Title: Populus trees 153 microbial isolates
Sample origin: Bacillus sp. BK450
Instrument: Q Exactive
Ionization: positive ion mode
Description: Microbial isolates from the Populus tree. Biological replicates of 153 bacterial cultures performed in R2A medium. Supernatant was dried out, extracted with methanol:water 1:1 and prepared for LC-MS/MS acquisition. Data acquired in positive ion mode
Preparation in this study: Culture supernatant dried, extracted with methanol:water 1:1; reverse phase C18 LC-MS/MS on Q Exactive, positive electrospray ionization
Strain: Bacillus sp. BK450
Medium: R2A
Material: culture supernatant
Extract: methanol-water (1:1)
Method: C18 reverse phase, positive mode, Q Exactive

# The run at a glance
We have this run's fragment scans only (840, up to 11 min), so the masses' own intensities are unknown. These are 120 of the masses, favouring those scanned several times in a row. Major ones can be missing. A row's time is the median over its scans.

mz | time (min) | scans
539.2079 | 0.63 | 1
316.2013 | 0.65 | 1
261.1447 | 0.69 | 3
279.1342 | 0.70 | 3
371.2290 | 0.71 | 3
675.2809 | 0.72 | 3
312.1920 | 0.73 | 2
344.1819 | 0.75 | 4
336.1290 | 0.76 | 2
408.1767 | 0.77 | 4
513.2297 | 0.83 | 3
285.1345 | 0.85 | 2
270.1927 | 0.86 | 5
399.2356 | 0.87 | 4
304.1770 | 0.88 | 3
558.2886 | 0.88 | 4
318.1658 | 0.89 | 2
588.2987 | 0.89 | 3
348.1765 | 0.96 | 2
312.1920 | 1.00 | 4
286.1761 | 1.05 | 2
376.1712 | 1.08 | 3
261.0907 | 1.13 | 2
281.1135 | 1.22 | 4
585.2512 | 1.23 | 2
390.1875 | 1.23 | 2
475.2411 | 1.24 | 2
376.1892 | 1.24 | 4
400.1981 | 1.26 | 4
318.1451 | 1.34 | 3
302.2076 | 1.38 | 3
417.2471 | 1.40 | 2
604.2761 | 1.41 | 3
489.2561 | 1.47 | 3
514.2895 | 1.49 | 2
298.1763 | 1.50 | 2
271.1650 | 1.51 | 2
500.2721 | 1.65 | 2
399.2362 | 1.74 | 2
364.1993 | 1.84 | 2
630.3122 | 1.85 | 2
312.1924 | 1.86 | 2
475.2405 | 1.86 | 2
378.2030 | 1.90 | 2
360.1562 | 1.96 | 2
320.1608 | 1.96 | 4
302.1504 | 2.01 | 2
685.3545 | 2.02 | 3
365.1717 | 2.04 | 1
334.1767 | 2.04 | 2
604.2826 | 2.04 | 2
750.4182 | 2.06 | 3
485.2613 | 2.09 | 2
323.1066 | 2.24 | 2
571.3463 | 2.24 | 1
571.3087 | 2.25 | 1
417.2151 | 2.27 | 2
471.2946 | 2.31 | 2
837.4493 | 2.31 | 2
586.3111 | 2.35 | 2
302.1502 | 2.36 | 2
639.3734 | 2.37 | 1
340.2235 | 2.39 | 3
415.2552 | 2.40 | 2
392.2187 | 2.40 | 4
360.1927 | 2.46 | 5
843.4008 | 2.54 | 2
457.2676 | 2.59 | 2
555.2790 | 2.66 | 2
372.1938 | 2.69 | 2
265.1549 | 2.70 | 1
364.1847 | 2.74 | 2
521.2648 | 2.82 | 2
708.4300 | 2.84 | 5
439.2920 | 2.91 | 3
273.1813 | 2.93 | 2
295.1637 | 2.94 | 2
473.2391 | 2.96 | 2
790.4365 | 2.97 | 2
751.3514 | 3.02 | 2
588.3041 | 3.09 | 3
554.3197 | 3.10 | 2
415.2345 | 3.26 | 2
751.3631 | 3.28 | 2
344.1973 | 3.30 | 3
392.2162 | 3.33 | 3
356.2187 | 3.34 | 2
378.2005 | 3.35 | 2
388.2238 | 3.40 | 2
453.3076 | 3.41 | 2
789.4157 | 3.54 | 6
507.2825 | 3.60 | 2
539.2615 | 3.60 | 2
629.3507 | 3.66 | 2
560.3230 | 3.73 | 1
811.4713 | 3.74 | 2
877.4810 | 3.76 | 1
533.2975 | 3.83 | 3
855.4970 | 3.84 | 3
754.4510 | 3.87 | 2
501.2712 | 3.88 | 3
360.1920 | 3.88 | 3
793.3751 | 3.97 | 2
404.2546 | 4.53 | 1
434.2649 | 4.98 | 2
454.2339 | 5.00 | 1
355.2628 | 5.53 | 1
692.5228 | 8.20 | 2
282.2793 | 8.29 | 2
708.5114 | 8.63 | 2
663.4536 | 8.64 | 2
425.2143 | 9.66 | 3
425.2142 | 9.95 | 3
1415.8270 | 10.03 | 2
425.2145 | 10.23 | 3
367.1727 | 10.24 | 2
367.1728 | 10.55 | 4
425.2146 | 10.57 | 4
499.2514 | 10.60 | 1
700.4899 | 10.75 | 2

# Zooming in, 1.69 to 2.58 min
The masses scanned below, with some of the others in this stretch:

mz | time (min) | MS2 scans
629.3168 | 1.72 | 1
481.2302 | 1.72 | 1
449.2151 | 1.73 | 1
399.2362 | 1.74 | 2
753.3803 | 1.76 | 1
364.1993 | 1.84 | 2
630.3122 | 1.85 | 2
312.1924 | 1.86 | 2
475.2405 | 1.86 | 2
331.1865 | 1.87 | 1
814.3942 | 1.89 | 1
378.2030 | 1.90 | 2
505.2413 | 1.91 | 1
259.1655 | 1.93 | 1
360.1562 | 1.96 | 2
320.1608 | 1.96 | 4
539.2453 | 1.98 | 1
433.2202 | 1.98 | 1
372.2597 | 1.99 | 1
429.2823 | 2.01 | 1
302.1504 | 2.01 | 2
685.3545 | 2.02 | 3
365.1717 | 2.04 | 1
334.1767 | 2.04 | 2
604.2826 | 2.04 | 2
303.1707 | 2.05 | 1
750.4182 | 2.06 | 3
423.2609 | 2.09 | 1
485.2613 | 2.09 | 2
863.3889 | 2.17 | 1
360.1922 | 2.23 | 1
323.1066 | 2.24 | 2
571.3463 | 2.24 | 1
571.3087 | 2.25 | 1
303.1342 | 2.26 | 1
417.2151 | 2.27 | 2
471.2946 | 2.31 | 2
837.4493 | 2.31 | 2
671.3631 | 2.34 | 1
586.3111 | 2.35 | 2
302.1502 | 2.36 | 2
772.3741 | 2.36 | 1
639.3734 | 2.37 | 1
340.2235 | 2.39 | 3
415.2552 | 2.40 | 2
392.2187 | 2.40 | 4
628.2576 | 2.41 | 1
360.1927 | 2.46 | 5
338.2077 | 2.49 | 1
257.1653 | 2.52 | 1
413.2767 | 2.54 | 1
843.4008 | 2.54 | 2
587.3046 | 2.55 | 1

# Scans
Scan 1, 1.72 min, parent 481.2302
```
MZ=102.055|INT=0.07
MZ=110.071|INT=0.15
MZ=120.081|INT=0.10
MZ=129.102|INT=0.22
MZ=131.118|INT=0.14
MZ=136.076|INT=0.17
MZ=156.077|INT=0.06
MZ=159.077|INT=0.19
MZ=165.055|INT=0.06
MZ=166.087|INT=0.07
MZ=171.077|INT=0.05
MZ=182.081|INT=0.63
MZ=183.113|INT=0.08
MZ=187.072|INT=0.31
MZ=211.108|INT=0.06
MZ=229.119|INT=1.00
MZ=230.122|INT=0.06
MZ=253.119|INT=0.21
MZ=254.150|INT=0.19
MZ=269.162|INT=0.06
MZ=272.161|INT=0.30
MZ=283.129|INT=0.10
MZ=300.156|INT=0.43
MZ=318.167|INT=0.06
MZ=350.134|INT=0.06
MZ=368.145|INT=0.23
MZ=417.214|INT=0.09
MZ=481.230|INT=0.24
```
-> Likely formula C22H32N4O8 ([M+H]+, ion C22H33N4O8+). (p = 1.00). Class: Polypeptides.
Assigned peaks: 102.055 C4H8NO2+; 110.071 C5H8N3+; 131.118 C6H15N2O+; 136.076 C8H10NO+; 156.077 C6H10N3O2+; 159.077 C6H11N2O3+; 165.055 C9H9O3+; 166.087 C9H12NO2+; 171.077 C7H11N2O3+; 182.081 C9H12NO3+; 183.113 C9H15N2O2+; 187.072 C7H11N2O4+; 211.108 C10H15N2O3+; 229.119 C10H17N2O4+; 253.119 C12H17N2O4+; 254.150 C12H20N3O3+; 269.162 C12H21N4O3+; 272.161 C12H22N3O4+; 283.129 C13H19N2O5+; 300.156 C13H22N3O5+; 318.167 C13H24N3O6+; 350.134 C16H20N3O6+; 368.145 C16H22N3O7+; 417.214 C21H29N4O5+ (loss of CH2O2 + H2O); 481.230 C22H33N4O8+ precursor

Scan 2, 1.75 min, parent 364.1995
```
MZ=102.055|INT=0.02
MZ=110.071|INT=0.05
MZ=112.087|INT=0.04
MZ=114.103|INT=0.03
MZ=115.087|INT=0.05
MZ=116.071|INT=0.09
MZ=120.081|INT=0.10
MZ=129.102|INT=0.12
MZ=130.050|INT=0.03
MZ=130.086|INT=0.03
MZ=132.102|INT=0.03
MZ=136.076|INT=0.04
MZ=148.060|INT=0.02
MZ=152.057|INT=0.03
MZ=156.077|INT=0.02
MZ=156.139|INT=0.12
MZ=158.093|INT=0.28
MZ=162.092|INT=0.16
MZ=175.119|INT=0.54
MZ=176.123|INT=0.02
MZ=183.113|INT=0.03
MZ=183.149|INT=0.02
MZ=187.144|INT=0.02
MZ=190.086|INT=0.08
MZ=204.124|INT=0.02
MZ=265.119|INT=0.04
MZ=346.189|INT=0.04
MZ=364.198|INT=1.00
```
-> Ion formula C17H26N5O4+; adduct and structure open. May be an in-source fragment. (p = 1.00).
Assigned peaks: 110.071 C5H8N3+; 112.087 C5H10N3+; 114.103 C5H12N3+; 115.087 C5H11N2O+; 116.071 C5H10NO2+; 130.050 C5H8NO3+; 130.086 C6H12NO2+; 132.102 C6H14NO2+; 136.076 C8H10NO+; 152.057 C5H6N5O+; 156.077 C6H10N3O2+; 156.139 C9H18NO+; 158.093 C6H12N3O2+; 162.092 C10H12NO+; 175.119 C6H15N4O2+; 183.113 C9H15N2O2+; 187.144 C9H19N2O2+; 190.086 C11H12NO2+; 265.119 C13H17N2O4+ (loss of C4H9N3); 346.189 C17H24N5O3+ (loss of H2O); 364.198 C17H26N5O4+ precursor

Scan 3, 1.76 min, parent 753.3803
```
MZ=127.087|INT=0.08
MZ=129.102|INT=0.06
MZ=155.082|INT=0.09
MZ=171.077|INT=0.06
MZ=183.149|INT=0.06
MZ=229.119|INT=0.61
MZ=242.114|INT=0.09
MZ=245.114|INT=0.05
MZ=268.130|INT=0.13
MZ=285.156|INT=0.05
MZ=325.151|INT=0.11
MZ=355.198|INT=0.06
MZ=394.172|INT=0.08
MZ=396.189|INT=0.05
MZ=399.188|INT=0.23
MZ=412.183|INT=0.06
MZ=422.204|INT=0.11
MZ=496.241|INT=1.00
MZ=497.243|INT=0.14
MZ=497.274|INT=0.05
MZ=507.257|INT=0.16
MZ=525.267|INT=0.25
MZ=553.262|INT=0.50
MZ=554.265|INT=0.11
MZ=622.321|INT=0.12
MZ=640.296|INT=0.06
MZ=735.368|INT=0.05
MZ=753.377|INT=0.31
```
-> Small ions: 171.077 C7H11N2O3+, 155.082 C7H11N2O2+, 127.087 C6H11N2O+.

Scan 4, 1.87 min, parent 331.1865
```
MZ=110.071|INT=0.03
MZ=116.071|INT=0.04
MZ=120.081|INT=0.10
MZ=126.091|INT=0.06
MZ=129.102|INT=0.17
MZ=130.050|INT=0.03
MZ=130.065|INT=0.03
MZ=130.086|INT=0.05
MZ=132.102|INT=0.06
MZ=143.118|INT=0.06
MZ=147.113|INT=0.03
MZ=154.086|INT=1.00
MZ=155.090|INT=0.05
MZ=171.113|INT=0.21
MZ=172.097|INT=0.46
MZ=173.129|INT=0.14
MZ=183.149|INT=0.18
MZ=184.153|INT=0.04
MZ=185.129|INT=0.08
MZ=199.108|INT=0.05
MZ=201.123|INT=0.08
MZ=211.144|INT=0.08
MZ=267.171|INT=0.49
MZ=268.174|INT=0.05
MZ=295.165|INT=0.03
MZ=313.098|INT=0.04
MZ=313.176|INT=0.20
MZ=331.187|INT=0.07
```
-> Likely formula C15H26N2O6 ([M+H]+, ion C15H27N2O6+). (p = 0.91).
Assigned peaks: 116.071 C5H10NO2+; 126.091 C7H12NO+; 130.086 C6H12NO2+; 132.102 C6H14NO2+; 143.118 C7H15N2O+; 154.086 C8H12NO2+; 171.113 C8H15N2O2+; 172.097 C8H14NO3+; 173.129 C8H17N2O2+; 183.149 C10H19N2O+; 185.129 C9H17N2O2+; 199.108 C9H15N2O3+; 201.123 C9H17N2O3+; 211.144 C11H19N2O2+; 267.171 C14H23N2O3+ (loss of CH2O2 + H2O); 313.176 C15H25N2O5+ (loss of H2O); 331.187 C15H27N2O6+ precursor

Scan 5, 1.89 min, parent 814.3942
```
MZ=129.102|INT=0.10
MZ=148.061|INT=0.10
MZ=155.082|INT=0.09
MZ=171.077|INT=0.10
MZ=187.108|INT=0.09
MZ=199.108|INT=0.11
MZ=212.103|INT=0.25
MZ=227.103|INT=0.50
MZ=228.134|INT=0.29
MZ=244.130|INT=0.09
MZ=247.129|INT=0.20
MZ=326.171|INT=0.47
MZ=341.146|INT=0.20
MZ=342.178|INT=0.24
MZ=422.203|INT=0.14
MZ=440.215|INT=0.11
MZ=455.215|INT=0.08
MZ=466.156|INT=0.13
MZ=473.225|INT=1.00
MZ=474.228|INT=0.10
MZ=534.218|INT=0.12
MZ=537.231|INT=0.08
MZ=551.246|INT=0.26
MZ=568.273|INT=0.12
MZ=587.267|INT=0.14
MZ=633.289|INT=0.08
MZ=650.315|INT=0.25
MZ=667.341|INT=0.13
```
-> Small ions: 171.077 C7H11N2O3+, 155.082 C7H11N2O2+, 148.061 C5H10NO4+.

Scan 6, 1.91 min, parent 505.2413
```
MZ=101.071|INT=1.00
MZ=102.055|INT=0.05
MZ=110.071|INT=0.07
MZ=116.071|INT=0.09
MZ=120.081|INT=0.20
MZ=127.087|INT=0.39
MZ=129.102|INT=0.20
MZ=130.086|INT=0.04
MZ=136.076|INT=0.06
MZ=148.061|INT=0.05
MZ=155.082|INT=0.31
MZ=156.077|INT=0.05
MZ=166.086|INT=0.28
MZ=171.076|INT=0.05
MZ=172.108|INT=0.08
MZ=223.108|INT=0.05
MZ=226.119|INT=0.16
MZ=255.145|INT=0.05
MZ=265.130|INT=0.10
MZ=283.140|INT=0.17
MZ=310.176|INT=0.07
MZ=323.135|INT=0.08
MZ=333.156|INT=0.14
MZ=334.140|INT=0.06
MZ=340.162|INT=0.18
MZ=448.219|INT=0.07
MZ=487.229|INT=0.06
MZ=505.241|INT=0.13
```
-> Likely formula C23H32N6O7 ([M+H]+, ion C23H33N6O7+). (p = 0.98).
Assigned peaks: 101.071 C4H9N2O+; 102.055 C4H8NO2+; 110.071 C5H8N3+; 116.071 C5H10NO2+; 127.087 C6H11N2O+; 130.086 C6H12NO2+; 136.076 C8H10NO+; 148.061 C5H10NO4+; 155.082 C7H11N2O2+; 156.077 C6H10N3O2+; 166.086 C9H12NO2+; 171.076 C7H11N2O3+; 172.108 C7H14N3O2+; 223.108 C11H15N2O3+; 226.119 C10H16N3O3+; 255.145 C11H19N4O3+; 265.130 C12H17N4O3+; 283.140 C12H19N4O4+; 310.176 C15H24N3O4+; 323.135 C14H19N4O5+; 333.156 C16H21N4O4+; 334.140 C16H20N3O5+; 340.162 C14H22N5O5+; 448.219 C21H30N5O6+ (loss of C2H3NO); 487.229 C23H31N6O6+ (loss of H2O); 505.241 C23H33N6O7+ precursor

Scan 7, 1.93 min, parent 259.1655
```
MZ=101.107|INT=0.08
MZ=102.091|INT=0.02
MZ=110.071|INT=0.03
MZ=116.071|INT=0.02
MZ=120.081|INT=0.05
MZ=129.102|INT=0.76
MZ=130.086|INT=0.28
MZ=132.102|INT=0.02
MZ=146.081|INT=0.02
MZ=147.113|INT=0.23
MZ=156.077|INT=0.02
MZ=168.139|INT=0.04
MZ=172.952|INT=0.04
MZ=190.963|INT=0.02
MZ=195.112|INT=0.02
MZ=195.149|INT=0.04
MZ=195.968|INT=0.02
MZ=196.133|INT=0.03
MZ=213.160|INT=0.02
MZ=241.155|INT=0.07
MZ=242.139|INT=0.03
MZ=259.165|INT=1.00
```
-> Likely formula C12H22N2O4 ([M+H]+, ion C12H23N2O4+). (p = 0.93). Class: Carboxylic acids and derivatives.
Assigned peaks: 101.107 C5H13N2+; 130.086 C6H12NO2+; 147.113 C6H15N2O2+; 168.139 C10H18NO+ (loss of C2H5NO3); 195.149 C11H19N2O+ (loss of CH2O2 + H2O); 196.133 C11H18NO2+ (loss of CH5NO2); 241.155 C12H21N2O3+ (loss of H2O); 259.165 C12H23N2O4+ precursor

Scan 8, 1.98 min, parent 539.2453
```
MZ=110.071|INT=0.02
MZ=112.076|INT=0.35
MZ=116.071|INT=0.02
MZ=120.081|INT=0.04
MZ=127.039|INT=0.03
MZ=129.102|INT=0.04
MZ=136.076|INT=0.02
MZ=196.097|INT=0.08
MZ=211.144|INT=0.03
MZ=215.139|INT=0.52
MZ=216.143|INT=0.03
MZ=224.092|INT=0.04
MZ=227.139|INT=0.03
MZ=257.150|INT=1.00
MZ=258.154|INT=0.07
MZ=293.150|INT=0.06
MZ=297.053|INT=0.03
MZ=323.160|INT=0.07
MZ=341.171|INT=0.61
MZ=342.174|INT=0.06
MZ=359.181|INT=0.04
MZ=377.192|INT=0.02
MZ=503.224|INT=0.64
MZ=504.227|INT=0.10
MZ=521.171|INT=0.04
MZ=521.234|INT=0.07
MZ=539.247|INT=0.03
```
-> Likely formula C22H38N2O13 ([M+H]+, ion C22H39N2O13+). (p = 0.96).
Assigned peaks: 112.076 C6H10NO+; 196.097 C10H14NO3+; 215.139 C10H19N2O3+; 224.092 C11H14NO4+; 257.150 C12H21N2O4+; 293.150 C15H21N2O4+; 341.171 C16H25N2O6+; 503.224 C22H35N2O11+ (loss of 2 H2O); 521.234 C22H37N2O12+ (loss of H2O); 539.247 C22H39N2O13+ precursor

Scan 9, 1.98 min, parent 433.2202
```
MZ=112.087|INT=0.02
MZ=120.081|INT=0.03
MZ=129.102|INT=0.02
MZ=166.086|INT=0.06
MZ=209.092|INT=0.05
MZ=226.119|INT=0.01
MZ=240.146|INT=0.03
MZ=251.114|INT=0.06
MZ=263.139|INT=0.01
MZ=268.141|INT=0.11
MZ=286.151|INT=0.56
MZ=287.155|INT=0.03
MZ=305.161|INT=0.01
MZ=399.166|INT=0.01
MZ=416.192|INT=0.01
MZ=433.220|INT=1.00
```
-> Likely formula C20H28N6O5 ([M+H]+, ion C20H29N6O5+). (p = 0.95).
Assigned peaks: 166.086 C9H12NO2+; 209.092 C10H13N2O3+; 240.146 C10H18N5O2+; 251.114 C11H15N4O3+; 268.141 C11H18N5O3+; 286.151 C11H20N5O4+; 433.220 C20H29N6O5+ precursor
Chance of each structure: N=C(N)NCCCC(NC(=O)C1CCC(=O)N1)C(=O)NC(Cc1ccccc1)C(=O)O as [M+H]+ (in silico): 14%; Glu-Arg-Phe, NC(N)=NCCCC(NC(=O)C(N)CCC(=O)O)C(=O)NC(Cc1ccccc1)C(=O)O as [M+H-H2O]+: 4%; other: 82%

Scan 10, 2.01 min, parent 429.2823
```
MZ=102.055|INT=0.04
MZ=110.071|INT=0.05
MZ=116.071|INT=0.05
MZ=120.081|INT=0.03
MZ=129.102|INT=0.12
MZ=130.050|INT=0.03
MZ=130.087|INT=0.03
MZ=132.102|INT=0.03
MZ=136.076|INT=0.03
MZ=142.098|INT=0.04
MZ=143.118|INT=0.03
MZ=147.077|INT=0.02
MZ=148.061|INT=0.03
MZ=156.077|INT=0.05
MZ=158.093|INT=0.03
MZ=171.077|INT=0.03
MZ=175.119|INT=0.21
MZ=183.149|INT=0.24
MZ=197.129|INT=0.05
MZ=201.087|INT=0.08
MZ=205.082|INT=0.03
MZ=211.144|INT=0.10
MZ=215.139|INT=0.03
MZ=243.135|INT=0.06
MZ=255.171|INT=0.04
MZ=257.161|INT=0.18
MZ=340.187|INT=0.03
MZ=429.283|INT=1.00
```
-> Likely formula C19H36N6O5 ([M+H]+, ion C19H37N6O5+). This scan alone may not settle the call. (p = 0.89).
Assigned peaks: 102.055 C4H8NO2+; 110.071 C5H8N3+; 116.071 C5H10NO2+; 130.050 C5H8NO3+; 130.087 C6H12NO2+; 132.102 C6H14NO2+; 136.076 C8H10NO+; 142.098 C6H12N3O+; 143.118 C7H15N2O+; 147.077 C5H11N2O3+; 148.061 C5H10NO4+; 156.077 C6H10N3O2+; 158.093 C6H12N3O2+; 171.077 C7H11N2O3+; 175.119 C6H15N4O2+; 183.149 C10H19N2O+; 197.129 C10H17N2O2+; 201.087 C8H13N2O4+; 205.082 C7H13N2O5+; 211.144 C11H19N2O2+; 215.139 C10H19N2O3+; 243.135 C11H19N2O4+; 255.171 C13H23N2O3+; 257.161 C11H21N4O3+; 340.187 C16H26N3O5+ (loss of C3H11N3); 429.283 C19H37N6O5+ precursor

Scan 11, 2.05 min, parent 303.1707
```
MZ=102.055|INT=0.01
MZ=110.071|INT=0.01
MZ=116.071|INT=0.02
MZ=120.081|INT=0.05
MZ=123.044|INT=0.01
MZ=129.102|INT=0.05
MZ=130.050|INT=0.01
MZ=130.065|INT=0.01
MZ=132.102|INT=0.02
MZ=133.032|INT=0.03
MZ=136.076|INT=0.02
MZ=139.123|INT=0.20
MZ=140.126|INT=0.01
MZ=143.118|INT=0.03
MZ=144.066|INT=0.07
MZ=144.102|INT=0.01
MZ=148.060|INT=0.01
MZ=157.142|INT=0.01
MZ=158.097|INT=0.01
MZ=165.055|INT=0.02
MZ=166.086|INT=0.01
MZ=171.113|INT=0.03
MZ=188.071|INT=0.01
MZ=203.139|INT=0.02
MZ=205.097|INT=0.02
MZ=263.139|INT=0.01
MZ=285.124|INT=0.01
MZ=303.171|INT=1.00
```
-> Best ion formula, uncertain: C17H23N2O3+. (p = 0.58).
Assigned peaks: 102.055 C4H8NO2+; 116.071 C5H10NO2+; 123.044 C7H7O2+; 130.050 C5H8NO3+; 130.065 C9H8N+; 132.102 C6H14NO2+; 136.076 C8H10NO+; 139.123 C8H15N2+; 143.118 C7H15N2O+; 144.066 C6H10NO3+; 144.102 C7H14NO2+; 158.097 C11H12N+; 165.055 C9H9O3+; 166.086 C9H12NO2+; 171.113 C8H15N2O2+; 188.071 C11H10NO2+; 203.139 C9H19N2O3+; 205.097 C11H13N2O2+ (loss of C6H10O); 263.139 C14H19N2O3+ (loss of C3H4); 303.171 C17H23N2O3+ precursor

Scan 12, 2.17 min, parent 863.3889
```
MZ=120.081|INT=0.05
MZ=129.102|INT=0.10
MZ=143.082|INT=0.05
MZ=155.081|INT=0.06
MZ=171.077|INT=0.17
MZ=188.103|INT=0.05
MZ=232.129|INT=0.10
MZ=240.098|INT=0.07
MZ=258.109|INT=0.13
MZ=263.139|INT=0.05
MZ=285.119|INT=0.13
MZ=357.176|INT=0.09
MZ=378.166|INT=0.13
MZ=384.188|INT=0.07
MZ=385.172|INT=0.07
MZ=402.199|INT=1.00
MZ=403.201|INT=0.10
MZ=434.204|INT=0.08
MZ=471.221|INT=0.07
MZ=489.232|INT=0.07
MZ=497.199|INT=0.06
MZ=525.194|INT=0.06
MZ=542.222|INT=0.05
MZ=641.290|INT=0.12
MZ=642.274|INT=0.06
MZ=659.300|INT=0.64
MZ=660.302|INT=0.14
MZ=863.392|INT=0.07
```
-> Small ions: 171.077 C7H11N2O3+, 155.081 C7H11N2O2+, 143.082 C6H11N2O2+.

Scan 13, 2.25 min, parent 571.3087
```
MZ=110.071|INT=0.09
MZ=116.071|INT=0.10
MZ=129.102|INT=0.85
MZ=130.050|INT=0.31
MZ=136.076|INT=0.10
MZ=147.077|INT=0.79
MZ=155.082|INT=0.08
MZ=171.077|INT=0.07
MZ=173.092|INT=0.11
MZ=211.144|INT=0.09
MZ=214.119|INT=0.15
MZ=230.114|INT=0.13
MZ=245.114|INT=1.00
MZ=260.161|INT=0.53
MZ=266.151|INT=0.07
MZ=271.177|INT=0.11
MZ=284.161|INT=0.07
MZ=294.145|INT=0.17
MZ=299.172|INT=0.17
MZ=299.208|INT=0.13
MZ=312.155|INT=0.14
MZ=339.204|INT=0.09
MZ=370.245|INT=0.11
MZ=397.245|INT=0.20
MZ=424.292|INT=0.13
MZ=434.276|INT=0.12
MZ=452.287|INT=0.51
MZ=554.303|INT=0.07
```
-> Likely formula C25H42N6O9 ([M+H]+, ion C25H43N6O9+). (p = 0.88).
Assigned peaks: 110.071 C5H8N3+; 116.071 C5H10NO2+; 130.050 C5H8NO3+; 136.076 C8H10NO+; 147.077 C5H11N2O3+; 155.082 C7H11N2O2+; 171.077 C7H11N2O3+; 173.092 C7H13N2O3+; 211.144 C11H19N2O2+; 214.119 C9H16N3O3+; 230.114 C9H16N3O4+; 245.114 C10H17N2O5+; 260.161 C11H22N3O4+; 266.151 C13H20N3O3+; 271.177 C12H23N4O3+; 284.161 C13H22N3O4+; 294.145 C14H20N3O4+; 299.172 C13H23N4O4+; 299.208 C14H27N4O3+; 312.155 C14H22N3O5+; 339.204 C16H27N4O4+

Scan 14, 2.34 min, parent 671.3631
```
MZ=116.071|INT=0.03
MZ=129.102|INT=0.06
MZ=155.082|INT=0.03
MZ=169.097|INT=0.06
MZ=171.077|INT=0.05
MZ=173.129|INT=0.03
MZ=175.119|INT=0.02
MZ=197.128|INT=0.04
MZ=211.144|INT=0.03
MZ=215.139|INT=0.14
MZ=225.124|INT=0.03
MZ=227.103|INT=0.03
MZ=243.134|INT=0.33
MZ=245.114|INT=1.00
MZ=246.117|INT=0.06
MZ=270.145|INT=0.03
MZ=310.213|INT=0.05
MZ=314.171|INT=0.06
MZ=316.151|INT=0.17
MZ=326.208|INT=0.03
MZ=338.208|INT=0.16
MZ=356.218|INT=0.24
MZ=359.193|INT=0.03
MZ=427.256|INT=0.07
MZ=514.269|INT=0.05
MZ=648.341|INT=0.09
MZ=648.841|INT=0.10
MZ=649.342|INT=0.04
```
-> Small ions: 169.097 C8H13N2O2+.

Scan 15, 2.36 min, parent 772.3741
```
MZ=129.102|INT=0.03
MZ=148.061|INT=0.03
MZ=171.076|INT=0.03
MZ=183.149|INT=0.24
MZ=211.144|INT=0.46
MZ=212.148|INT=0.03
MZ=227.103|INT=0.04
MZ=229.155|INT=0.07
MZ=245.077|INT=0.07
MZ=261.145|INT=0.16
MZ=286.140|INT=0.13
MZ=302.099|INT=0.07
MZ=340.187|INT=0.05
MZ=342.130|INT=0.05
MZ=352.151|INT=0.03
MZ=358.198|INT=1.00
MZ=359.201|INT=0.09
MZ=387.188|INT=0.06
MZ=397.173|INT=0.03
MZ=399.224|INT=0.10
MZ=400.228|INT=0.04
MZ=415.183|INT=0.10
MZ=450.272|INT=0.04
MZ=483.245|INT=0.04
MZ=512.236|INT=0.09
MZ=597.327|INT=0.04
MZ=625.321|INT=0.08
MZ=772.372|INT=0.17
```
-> Likely formula C33H53N7O14 ([M+H]+, ion C33H54N7O14+). (p = 0.96). Class: Polypeptides.
Assigned peaks: 183.149 C10H19N2O+; 211.144 C11H19N2O2+; 229.155 C11H21N2O3+; 245.077 C9H13N2O6+; 261.145 C11H21N2O5+; 286.140 C12H20N3O5+; 302.099 C11H16N3O7+; 772.372 C33H54N7O14+ precursor

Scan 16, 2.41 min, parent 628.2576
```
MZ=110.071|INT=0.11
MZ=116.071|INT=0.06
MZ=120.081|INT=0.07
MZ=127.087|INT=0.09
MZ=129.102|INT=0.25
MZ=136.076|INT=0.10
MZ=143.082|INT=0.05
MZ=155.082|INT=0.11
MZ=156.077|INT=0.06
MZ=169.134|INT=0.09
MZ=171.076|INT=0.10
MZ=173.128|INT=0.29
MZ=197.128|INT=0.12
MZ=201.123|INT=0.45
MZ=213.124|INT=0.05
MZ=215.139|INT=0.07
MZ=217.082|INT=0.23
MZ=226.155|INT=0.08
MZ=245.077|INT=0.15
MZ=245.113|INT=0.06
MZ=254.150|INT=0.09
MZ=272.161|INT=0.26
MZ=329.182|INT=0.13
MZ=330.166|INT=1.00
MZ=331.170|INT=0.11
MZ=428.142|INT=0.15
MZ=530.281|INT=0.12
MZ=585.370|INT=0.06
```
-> Likely formula C23H42N5O13P ([M+H]+, ion C23H43N5O13P+). (p = 0.98).
Assigned peaks: 110.071 C5H8N3+; 116.071 C5H10NO2+; 127.087 C6H11N2O+; 143.082 C6H11N2O2+; 155.082 C7H11N2O2+; 156.077 C6H10N3O2+; 169.134 C9H17N2O+; 171.076 C7H11N2O3+; 173.128 C8H17N2O2+; 197.128 C10H17N2O2+; 201.123 C9H17N2O3+; 213.124 C10H17N2O3+; 215.139 C10H19N2O3+; 217.082 C8H13N2O5+; 226.155 C11H20N3O2+; 245.077 C9H13N2O6+; 245.113 C10H17N2O5+; 254.150 C12H20N3O3+; 272.161 C12H22N3O4+; 329.182 C14H25N4O5+; 330.166 C14H24N3O6+; 428.142 C14H27N3O10P+; 530.281 C23H40N5O9+ (loss of H3PO4)

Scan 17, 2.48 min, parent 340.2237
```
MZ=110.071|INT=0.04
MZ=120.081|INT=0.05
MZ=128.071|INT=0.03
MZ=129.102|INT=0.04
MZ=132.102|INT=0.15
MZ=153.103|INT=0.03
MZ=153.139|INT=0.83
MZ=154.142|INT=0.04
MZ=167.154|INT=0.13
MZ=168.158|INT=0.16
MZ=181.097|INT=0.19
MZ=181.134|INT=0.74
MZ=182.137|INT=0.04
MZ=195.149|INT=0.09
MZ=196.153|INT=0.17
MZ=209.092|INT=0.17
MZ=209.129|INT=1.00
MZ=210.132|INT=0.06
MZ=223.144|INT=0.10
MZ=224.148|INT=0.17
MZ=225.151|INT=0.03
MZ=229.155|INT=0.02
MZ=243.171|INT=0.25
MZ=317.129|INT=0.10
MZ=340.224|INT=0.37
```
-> Likely formula C17H29N3O4 ([M+H]+, ion C17H30N3O4+). (p = 0.95).
Assigned peaks: 110.071 C5H8N3+; 132.102 C6H14NO2+; 153.139 C9H17N2+; 167.154 C10H19N2+; 181.097 C9H13N2O2+; 181.134 C10H17N2O+; 195.149 C11H19N2O+; 209.092 C10H13N2O3+; 209.129 C11H17N2O2+; 223.144 C12H19N2O2+; 243.171 C12H23N2O3+ (loss of C5H7NO); 340.224 C17H30N3O4+ precursor

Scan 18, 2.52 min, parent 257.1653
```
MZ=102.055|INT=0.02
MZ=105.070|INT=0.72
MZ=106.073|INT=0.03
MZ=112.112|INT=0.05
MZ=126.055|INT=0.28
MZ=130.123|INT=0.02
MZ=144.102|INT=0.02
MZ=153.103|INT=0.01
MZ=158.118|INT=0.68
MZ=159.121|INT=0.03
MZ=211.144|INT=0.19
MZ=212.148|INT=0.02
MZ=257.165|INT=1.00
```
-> Small ions: 112.112 C7H14N+, 105.070 C8H9+.

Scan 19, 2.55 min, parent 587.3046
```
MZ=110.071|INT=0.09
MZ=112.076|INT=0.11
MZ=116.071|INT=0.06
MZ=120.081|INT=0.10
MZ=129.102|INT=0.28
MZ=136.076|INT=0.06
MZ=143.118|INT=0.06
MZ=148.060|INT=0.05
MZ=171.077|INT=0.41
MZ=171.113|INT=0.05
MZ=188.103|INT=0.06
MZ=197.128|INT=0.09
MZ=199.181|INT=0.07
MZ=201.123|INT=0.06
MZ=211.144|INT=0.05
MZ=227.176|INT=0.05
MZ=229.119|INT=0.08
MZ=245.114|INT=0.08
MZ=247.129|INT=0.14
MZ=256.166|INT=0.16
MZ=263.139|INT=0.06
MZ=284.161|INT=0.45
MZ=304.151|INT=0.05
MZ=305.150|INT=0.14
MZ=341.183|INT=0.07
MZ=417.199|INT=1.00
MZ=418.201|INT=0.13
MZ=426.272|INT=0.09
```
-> Likely formula C25H42N6O10 ([M+H]+, ion C25H43N6O10+). (p = 0.98). Class: Carboxylic acids and derivatives.
Assigned peaks: 110.071 C5H8N3+; 112.076 C6H10NO+; 116.071 C5H10NO2+; 136.076 C8H10NO+; 143.118 C7H15N2O+; 148.060 C5H10NO4+; 171.077 C7H11N2O3+; 171.113 C8H15N2O2+; 188.103 C7H14N3O3+; 197.128 C10H17N2O2+; 199.181 C11H23N2O+; 201.123 C9H17N2O3+; 211.144 C11H19N2O2+; 227.176 C12H23N2O2+; 247.129 C10H19N2O5+; 256.166 C12H22N3O3+; 263.139 C14H19N2O3+; 284.161 C13H22N3O4+; 304.151 C12H22N3O6+; 341.183 C15H25N4O5+; 417.199 C17H29N4O8+

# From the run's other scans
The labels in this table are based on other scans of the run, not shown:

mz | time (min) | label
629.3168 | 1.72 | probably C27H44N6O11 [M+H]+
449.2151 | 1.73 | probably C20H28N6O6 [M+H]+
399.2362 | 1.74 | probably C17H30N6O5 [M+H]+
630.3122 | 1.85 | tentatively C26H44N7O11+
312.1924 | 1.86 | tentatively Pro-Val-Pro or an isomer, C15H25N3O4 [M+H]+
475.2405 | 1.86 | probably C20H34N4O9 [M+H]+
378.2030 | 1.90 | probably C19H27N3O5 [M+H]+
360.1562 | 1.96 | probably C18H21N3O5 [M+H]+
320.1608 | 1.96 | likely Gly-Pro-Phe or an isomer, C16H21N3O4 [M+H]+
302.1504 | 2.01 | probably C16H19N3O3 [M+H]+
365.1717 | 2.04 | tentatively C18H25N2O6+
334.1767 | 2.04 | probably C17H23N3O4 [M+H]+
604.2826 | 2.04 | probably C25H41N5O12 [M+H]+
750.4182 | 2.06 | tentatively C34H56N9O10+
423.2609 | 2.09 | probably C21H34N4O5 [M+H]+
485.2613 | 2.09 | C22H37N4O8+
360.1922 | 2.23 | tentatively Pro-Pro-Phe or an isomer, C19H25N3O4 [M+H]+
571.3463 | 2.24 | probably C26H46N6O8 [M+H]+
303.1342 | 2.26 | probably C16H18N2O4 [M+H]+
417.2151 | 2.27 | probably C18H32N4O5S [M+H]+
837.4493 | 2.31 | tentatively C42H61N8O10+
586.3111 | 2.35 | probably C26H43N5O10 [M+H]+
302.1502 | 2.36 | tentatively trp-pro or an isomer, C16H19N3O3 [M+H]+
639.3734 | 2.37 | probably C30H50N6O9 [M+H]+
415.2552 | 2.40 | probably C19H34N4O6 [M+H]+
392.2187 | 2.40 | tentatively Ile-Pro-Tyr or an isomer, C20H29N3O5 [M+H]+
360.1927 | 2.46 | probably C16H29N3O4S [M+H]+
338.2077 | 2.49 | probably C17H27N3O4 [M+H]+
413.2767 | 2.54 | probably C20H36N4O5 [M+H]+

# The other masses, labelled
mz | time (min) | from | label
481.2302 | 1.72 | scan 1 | probably C22H32N4O8 [M+H]+
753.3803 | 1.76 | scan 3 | unassigned
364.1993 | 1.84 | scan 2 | C17H26N5O4+
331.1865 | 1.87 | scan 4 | probably C15H26N2O6 [M+H]+
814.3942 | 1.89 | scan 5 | unassigned
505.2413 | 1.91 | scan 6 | probably C23H32N6O7 [M+H]+
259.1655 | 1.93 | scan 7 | probably C12H22N2O4 [M+H]+
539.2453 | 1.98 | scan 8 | probably C22H38N2O13 [M+H]+
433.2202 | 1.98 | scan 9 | probably C20H28N6O5 [M+H]+
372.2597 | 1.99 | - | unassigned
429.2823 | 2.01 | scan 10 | probably C19H36N6O5 [M+H]+
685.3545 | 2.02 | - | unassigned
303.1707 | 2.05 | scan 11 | tentatively C17H23N2O3+
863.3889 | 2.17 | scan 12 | unassigned
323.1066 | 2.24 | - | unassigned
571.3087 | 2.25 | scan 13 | probably C25H42N6O9 [M+H]+
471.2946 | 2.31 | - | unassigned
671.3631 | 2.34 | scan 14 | unassigned
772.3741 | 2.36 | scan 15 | probably C33H53N7O14 [M+H]+
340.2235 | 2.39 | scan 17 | probably C17H29N3O4 [M+H]+
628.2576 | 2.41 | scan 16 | probably C23H42N5O13P [M+H]+
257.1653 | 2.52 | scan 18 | unassigned
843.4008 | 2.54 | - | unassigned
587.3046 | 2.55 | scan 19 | probably C25H42N6O10 [M+H]+